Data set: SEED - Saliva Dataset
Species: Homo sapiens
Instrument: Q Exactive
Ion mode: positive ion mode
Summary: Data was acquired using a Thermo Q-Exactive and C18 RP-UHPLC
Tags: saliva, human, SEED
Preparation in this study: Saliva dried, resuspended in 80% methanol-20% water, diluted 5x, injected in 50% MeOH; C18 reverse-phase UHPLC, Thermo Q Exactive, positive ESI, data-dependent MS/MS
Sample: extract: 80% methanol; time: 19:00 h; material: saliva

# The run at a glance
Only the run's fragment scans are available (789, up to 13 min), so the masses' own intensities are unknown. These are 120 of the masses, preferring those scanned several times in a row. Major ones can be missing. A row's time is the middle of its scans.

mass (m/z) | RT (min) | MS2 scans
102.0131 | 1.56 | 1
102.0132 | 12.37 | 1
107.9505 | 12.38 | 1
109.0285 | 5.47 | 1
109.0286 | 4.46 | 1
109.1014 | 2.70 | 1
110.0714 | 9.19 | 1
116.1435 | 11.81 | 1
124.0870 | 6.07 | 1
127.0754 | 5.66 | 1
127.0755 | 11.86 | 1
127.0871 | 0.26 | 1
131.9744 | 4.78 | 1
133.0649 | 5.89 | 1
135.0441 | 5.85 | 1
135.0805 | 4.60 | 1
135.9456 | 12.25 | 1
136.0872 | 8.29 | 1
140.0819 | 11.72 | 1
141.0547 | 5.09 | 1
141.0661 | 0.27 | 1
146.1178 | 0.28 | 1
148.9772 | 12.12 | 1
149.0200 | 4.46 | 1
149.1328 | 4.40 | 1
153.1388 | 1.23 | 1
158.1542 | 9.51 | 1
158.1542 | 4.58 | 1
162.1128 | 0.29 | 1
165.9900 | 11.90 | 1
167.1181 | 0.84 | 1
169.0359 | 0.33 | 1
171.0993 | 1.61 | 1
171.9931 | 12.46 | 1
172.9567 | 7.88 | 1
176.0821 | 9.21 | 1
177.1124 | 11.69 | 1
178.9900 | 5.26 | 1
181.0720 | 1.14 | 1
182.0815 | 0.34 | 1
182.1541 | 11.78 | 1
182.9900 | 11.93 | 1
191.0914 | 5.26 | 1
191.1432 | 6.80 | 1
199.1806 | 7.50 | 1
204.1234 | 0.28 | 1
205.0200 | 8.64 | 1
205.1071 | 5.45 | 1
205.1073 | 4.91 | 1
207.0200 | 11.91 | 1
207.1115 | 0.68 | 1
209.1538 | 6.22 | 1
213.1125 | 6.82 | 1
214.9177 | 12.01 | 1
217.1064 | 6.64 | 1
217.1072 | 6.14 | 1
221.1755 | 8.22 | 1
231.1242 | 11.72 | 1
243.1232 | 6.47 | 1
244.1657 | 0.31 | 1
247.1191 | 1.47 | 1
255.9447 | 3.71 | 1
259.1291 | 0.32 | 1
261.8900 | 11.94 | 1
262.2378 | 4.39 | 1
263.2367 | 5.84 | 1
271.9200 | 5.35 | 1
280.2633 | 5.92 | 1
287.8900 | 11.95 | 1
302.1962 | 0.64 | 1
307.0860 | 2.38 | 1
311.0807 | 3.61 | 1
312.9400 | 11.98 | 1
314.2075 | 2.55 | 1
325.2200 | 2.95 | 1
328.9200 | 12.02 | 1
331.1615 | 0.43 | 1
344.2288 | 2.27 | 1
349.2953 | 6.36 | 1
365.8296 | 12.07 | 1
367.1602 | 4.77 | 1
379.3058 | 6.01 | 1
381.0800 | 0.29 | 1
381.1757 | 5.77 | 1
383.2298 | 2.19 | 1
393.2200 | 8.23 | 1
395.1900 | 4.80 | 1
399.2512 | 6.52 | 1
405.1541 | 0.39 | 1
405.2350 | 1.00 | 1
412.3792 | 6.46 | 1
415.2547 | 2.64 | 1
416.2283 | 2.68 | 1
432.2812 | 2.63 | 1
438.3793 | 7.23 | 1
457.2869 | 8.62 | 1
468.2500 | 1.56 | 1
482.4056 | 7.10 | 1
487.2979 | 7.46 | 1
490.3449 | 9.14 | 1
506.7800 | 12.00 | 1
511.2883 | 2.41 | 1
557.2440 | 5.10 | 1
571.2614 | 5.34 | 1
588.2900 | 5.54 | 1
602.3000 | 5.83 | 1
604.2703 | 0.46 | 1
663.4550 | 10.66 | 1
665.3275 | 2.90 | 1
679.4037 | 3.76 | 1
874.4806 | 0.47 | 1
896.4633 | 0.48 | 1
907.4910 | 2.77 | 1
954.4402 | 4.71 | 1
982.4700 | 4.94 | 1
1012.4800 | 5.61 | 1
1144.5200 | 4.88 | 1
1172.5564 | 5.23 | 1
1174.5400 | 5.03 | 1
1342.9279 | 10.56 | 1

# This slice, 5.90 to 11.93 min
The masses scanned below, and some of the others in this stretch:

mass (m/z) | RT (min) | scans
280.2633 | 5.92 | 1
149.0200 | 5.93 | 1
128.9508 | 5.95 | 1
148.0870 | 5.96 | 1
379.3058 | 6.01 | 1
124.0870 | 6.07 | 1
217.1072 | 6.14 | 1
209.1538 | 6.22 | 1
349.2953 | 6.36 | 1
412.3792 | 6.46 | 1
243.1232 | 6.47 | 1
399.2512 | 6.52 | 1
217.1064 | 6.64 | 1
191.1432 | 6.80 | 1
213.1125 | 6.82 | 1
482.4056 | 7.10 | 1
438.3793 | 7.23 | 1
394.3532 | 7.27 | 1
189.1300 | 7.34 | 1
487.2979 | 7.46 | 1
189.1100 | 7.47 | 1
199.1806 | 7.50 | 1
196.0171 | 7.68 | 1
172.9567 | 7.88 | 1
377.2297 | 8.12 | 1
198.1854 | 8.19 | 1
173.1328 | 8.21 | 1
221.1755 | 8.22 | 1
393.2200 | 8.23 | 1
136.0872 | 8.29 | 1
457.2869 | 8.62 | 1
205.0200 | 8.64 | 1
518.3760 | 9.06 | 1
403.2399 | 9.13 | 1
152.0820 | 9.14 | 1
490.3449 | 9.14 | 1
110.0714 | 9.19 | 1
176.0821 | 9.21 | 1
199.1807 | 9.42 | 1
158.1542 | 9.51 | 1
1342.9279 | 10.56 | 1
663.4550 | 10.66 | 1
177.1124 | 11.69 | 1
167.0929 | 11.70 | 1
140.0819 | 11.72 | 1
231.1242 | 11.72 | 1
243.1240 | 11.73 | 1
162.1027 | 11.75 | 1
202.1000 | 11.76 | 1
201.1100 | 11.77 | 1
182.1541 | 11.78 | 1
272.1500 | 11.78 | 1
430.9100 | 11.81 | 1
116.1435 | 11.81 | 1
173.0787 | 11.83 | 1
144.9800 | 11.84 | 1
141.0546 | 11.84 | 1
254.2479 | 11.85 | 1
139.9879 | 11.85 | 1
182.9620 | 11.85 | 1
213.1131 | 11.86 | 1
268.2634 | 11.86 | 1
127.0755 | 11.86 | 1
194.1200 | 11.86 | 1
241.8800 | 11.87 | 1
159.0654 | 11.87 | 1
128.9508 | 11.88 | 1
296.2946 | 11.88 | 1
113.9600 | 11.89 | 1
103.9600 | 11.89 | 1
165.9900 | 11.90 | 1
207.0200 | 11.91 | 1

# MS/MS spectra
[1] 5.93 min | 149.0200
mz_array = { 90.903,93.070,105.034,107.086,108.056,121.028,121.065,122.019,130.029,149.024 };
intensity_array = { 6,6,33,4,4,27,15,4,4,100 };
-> Unassigned.

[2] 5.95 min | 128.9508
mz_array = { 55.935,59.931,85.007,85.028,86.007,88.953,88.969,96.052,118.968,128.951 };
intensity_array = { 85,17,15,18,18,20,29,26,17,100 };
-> Likely inorganic or metal-containing ion. This scan alone may not settle the call. (p = 0.78)

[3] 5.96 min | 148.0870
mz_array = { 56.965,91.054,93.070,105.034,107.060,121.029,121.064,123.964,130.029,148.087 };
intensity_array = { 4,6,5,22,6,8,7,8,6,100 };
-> Tentative composition C8H10N3+. The call may need more than this one scan.

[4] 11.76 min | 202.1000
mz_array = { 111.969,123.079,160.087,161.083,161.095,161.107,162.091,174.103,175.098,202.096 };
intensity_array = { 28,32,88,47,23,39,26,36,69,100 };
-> No confident match or formula.

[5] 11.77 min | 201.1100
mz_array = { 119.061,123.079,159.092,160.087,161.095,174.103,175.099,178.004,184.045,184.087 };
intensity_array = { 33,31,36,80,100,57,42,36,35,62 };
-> By mass alone: 119.061 C7H7N2+.

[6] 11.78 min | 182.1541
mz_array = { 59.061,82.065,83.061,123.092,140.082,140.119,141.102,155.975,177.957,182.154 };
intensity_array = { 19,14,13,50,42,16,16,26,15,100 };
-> Tentative composition C11H20NO+.

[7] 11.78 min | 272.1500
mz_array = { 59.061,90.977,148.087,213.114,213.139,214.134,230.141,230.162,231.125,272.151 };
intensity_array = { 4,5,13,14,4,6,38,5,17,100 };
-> Tentative composition C14H18N5O+. Another ion of the same compound would help confirm this. (p = 0.64).
Peak assignments:
  59.061 C2H7N2+
  148.087 C8H10N3+ (C6H8N2O lost)
  213.114 C12H13N4+ (C2H5NO lost)
  214.134 C13H16N3+ (CH2N2O lost)
  230.141 C12H16N5+ (C2H2O lost)
  231.125 C12H15N4O+ (C2H3N lost)
  272.151 C14H18N5O+ (precursor)

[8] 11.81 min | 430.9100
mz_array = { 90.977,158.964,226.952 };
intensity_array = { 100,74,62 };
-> Likely salt cluster ion. (p = 0.80)

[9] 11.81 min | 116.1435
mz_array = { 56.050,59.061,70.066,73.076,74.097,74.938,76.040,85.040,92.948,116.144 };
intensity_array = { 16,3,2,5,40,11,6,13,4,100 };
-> Likely formula C7H17N ([M+H]+, ion C7H18N+).

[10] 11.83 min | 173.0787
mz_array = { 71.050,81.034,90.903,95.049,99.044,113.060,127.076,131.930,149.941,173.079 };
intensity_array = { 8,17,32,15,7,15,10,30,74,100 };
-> Likely inorganic or metal-containing ion. This scan alone may not settle the call. (p = 0.78)

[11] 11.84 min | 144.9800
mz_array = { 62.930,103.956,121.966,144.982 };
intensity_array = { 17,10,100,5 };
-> Likely inorganic or metal-containing ion. This scan alone may not settle the call. (p = 0.71)

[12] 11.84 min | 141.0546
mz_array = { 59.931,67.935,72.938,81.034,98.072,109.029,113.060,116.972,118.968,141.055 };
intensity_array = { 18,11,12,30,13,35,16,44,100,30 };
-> Likely formula C7H8O3 ([M+H]+, ion C7H9O3+). Some main peaks are unassigned, so the spectrum may be mixed.

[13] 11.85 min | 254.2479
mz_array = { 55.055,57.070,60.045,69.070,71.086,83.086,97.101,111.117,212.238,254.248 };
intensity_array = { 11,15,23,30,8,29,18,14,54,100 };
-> Likely formula C16H31NO ([M+H]+, ion C16H32NO+). (p = 0.81).
Peak assignments:
  55.055 C4H7+ (C12H25NO lost)
  57.070 C4H9+ (C12H23NO lost)
  60.045 C2H6NO+ (C14H26 lost)
  69.070 C5H9+ (C11H23NO lost)
  71.086 C5H11+ (C11H21NO lost)
  83.086 C6H11+ (C10H21NO lost)
  97.101 C7H13+ (C9H19NO lost)
  111.117 C8H15+ (C8H17NO lost)
  212.238 C14H30N+ (C2H2O lost)
  254.248 C16H32NO+ (precursor)

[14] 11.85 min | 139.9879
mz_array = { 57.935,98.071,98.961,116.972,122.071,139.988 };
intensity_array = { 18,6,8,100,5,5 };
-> Likely nickel adduct ion: NiC4H6N2+. (p = 0.60)

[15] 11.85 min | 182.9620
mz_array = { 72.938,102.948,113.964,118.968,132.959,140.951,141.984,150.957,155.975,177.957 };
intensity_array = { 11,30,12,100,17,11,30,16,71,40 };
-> Likely inorganic or metal-containing ion. (p = 0.80)

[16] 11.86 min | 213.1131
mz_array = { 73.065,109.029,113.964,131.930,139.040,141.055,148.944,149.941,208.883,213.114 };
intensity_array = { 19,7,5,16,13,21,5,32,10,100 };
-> Ion formula C11H17O4+; adduct and structure open. This scan alone may not settle the call.

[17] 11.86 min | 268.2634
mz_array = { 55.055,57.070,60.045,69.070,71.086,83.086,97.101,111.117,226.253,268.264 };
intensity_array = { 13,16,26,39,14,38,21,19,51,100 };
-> Tentative composition C17H34NO+. (p = 0.88).
Peak assignments:
  55.055 C4H7+
  57.070 C4H9+
  60.045 C2H6NO+
  69.070 C5H9+ (C12H25NO lost)
  71.086 C5H11+ (C12H23NO lost)
  83.086 C6H11+ (C11H23NO lost)
  97.101 C7H13+ (C10H21NO lost)
  111.117 C8H15+ (C9H19NO lost)
  226.253 C15H32N+ (C2H2O lost)
  268.264 C17H34NO+ (precursor)

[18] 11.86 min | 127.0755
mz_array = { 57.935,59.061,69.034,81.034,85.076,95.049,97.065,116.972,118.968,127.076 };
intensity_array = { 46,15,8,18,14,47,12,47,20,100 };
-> Tentative composition C7H11O2+. Possibly formed in the source.

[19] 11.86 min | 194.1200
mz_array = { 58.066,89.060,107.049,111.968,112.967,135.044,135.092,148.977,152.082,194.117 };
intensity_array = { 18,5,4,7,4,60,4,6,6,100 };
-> Likely formula C11H15NO2 ([M+H]+, ion C11H16NO2+). (p = 0.85).
Peak assignments:
  58.066 C3H8N+ (C8H8O2 lost)
  107.049 C7H7O+ (C4H9NO lost)
  135.044 C8H7O2+ (C3H9N lost)
  194.117 C11H16NO2+ (precursor)

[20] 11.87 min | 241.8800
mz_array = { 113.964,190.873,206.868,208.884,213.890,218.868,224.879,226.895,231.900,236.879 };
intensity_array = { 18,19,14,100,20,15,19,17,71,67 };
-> Likely inorganic or metal-containing ion. (p = 0.80)

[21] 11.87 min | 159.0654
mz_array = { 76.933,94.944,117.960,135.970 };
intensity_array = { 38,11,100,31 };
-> Likely inorganic or metal-containing ion. (p = 0.80)

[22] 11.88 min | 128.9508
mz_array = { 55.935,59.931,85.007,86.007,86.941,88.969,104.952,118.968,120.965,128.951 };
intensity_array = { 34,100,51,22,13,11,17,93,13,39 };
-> Likely inorganic or metal-containing ion. (p = 0.80)

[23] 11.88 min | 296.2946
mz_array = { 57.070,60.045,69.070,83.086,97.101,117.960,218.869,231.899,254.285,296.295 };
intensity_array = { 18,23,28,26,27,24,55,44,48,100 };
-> Likely inorganic or metal-containing ion. This scan alone may not settle the call. (p = 0.78)

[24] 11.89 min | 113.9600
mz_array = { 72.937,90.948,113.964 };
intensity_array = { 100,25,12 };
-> Likely inorganic or metal-containing ion. (p = 0.80)

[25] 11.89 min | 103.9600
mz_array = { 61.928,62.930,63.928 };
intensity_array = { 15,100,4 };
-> Likely inorganic or metal-containing ion. (p = 0.80)

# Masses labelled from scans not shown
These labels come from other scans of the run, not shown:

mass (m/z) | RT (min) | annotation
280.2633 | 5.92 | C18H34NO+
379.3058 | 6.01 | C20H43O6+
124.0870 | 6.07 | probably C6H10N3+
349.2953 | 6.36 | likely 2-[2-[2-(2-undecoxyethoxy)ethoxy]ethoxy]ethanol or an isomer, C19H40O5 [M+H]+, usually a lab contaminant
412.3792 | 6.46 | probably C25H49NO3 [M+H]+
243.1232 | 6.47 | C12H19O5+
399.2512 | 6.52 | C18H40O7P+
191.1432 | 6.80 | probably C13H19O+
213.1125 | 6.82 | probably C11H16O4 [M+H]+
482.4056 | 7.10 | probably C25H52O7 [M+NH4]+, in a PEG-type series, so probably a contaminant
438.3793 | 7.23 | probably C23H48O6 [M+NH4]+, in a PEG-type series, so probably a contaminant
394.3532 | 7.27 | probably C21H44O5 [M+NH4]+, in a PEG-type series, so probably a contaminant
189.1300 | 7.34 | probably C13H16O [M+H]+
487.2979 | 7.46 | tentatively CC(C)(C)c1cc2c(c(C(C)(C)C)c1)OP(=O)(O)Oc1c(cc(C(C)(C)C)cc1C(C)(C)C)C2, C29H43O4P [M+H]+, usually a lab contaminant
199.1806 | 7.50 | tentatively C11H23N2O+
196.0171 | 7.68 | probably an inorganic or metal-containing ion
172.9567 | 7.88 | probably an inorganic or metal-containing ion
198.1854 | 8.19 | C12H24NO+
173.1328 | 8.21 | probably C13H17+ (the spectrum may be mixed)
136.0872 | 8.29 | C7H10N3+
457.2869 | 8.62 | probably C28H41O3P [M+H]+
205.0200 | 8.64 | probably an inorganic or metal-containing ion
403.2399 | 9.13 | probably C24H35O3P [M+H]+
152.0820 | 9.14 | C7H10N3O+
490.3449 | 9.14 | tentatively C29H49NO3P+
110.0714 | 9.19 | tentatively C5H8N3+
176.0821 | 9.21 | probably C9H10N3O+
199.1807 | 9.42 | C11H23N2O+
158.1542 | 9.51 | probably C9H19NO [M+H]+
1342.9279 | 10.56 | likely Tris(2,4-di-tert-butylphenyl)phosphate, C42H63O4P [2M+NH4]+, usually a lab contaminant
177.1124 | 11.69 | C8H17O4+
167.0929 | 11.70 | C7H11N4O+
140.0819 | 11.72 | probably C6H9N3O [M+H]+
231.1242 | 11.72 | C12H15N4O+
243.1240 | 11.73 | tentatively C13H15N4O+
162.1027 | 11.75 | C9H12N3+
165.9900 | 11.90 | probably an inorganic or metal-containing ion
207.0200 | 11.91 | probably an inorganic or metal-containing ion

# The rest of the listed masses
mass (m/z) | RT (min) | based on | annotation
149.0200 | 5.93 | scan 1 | unassigned
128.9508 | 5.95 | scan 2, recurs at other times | probably an inorganic or metal-containing ion (perhaps background, or a peak's tail)
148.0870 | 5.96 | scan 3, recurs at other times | tentatively C8H10N3+ (perhaps background, or a peak's tail)
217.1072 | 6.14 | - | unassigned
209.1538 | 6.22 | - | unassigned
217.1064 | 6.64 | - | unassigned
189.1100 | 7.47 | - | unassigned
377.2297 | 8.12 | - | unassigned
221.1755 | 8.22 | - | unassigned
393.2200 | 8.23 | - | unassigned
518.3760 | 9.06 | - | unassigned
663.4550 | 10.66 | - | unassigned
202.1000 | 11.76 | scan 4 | unassigned
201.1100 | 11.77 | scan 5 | unassigned
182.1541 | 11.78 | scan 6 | tentatively C11H20NO+
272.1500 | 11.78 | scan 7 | tentatively C14H18N5O+
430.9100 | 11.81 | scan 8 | probably a salt cluster ion
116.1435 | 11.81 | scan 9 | probably C7H17N [M+H]+
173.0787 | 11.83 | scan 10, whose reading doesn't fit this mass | unassigned
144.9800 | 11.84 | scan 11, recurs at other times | probably an inorganic or metal-containing ion (perhaps background, or a peak's tail)
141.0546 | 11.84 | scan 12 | probably C7H8O3 [M+H]+ (the spectrum may be mixed)
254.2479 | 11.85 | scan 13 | probably C16H31NO [M+H]+
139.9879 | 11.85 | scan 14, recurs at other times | probably a nickel adduct ion (perhaps background, or a peak's tail)
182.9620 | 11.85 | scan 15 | probably an inorganic or metal-containing ion
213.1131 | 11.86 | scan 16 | probably C11H17O4+
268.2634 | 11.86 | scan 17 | tentatively C17H34NO+
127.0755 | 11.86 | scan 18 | tentatively C7H11O2+
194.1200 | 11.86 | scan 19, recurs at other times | probably C11H15NO2 [M+H]+ (perhaps background, or a peak's tail)
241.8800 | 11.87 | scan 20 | probably an inorganic or metal-containing ion
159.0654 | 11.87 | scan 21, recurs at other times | probably an inorganic or metal-containing ion (perhaps background, or a peak's tail)
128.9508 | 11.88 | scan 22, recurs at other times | probably an inorganic or metal-containing ion (perhaps background, or a peak's tail)
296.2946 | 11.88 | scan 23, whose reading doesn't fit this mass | unassigned
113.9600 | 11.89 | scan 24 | probably an inorganic or metal-containing ion
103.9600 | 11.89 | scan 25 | probably an inorganic or metal-containing ion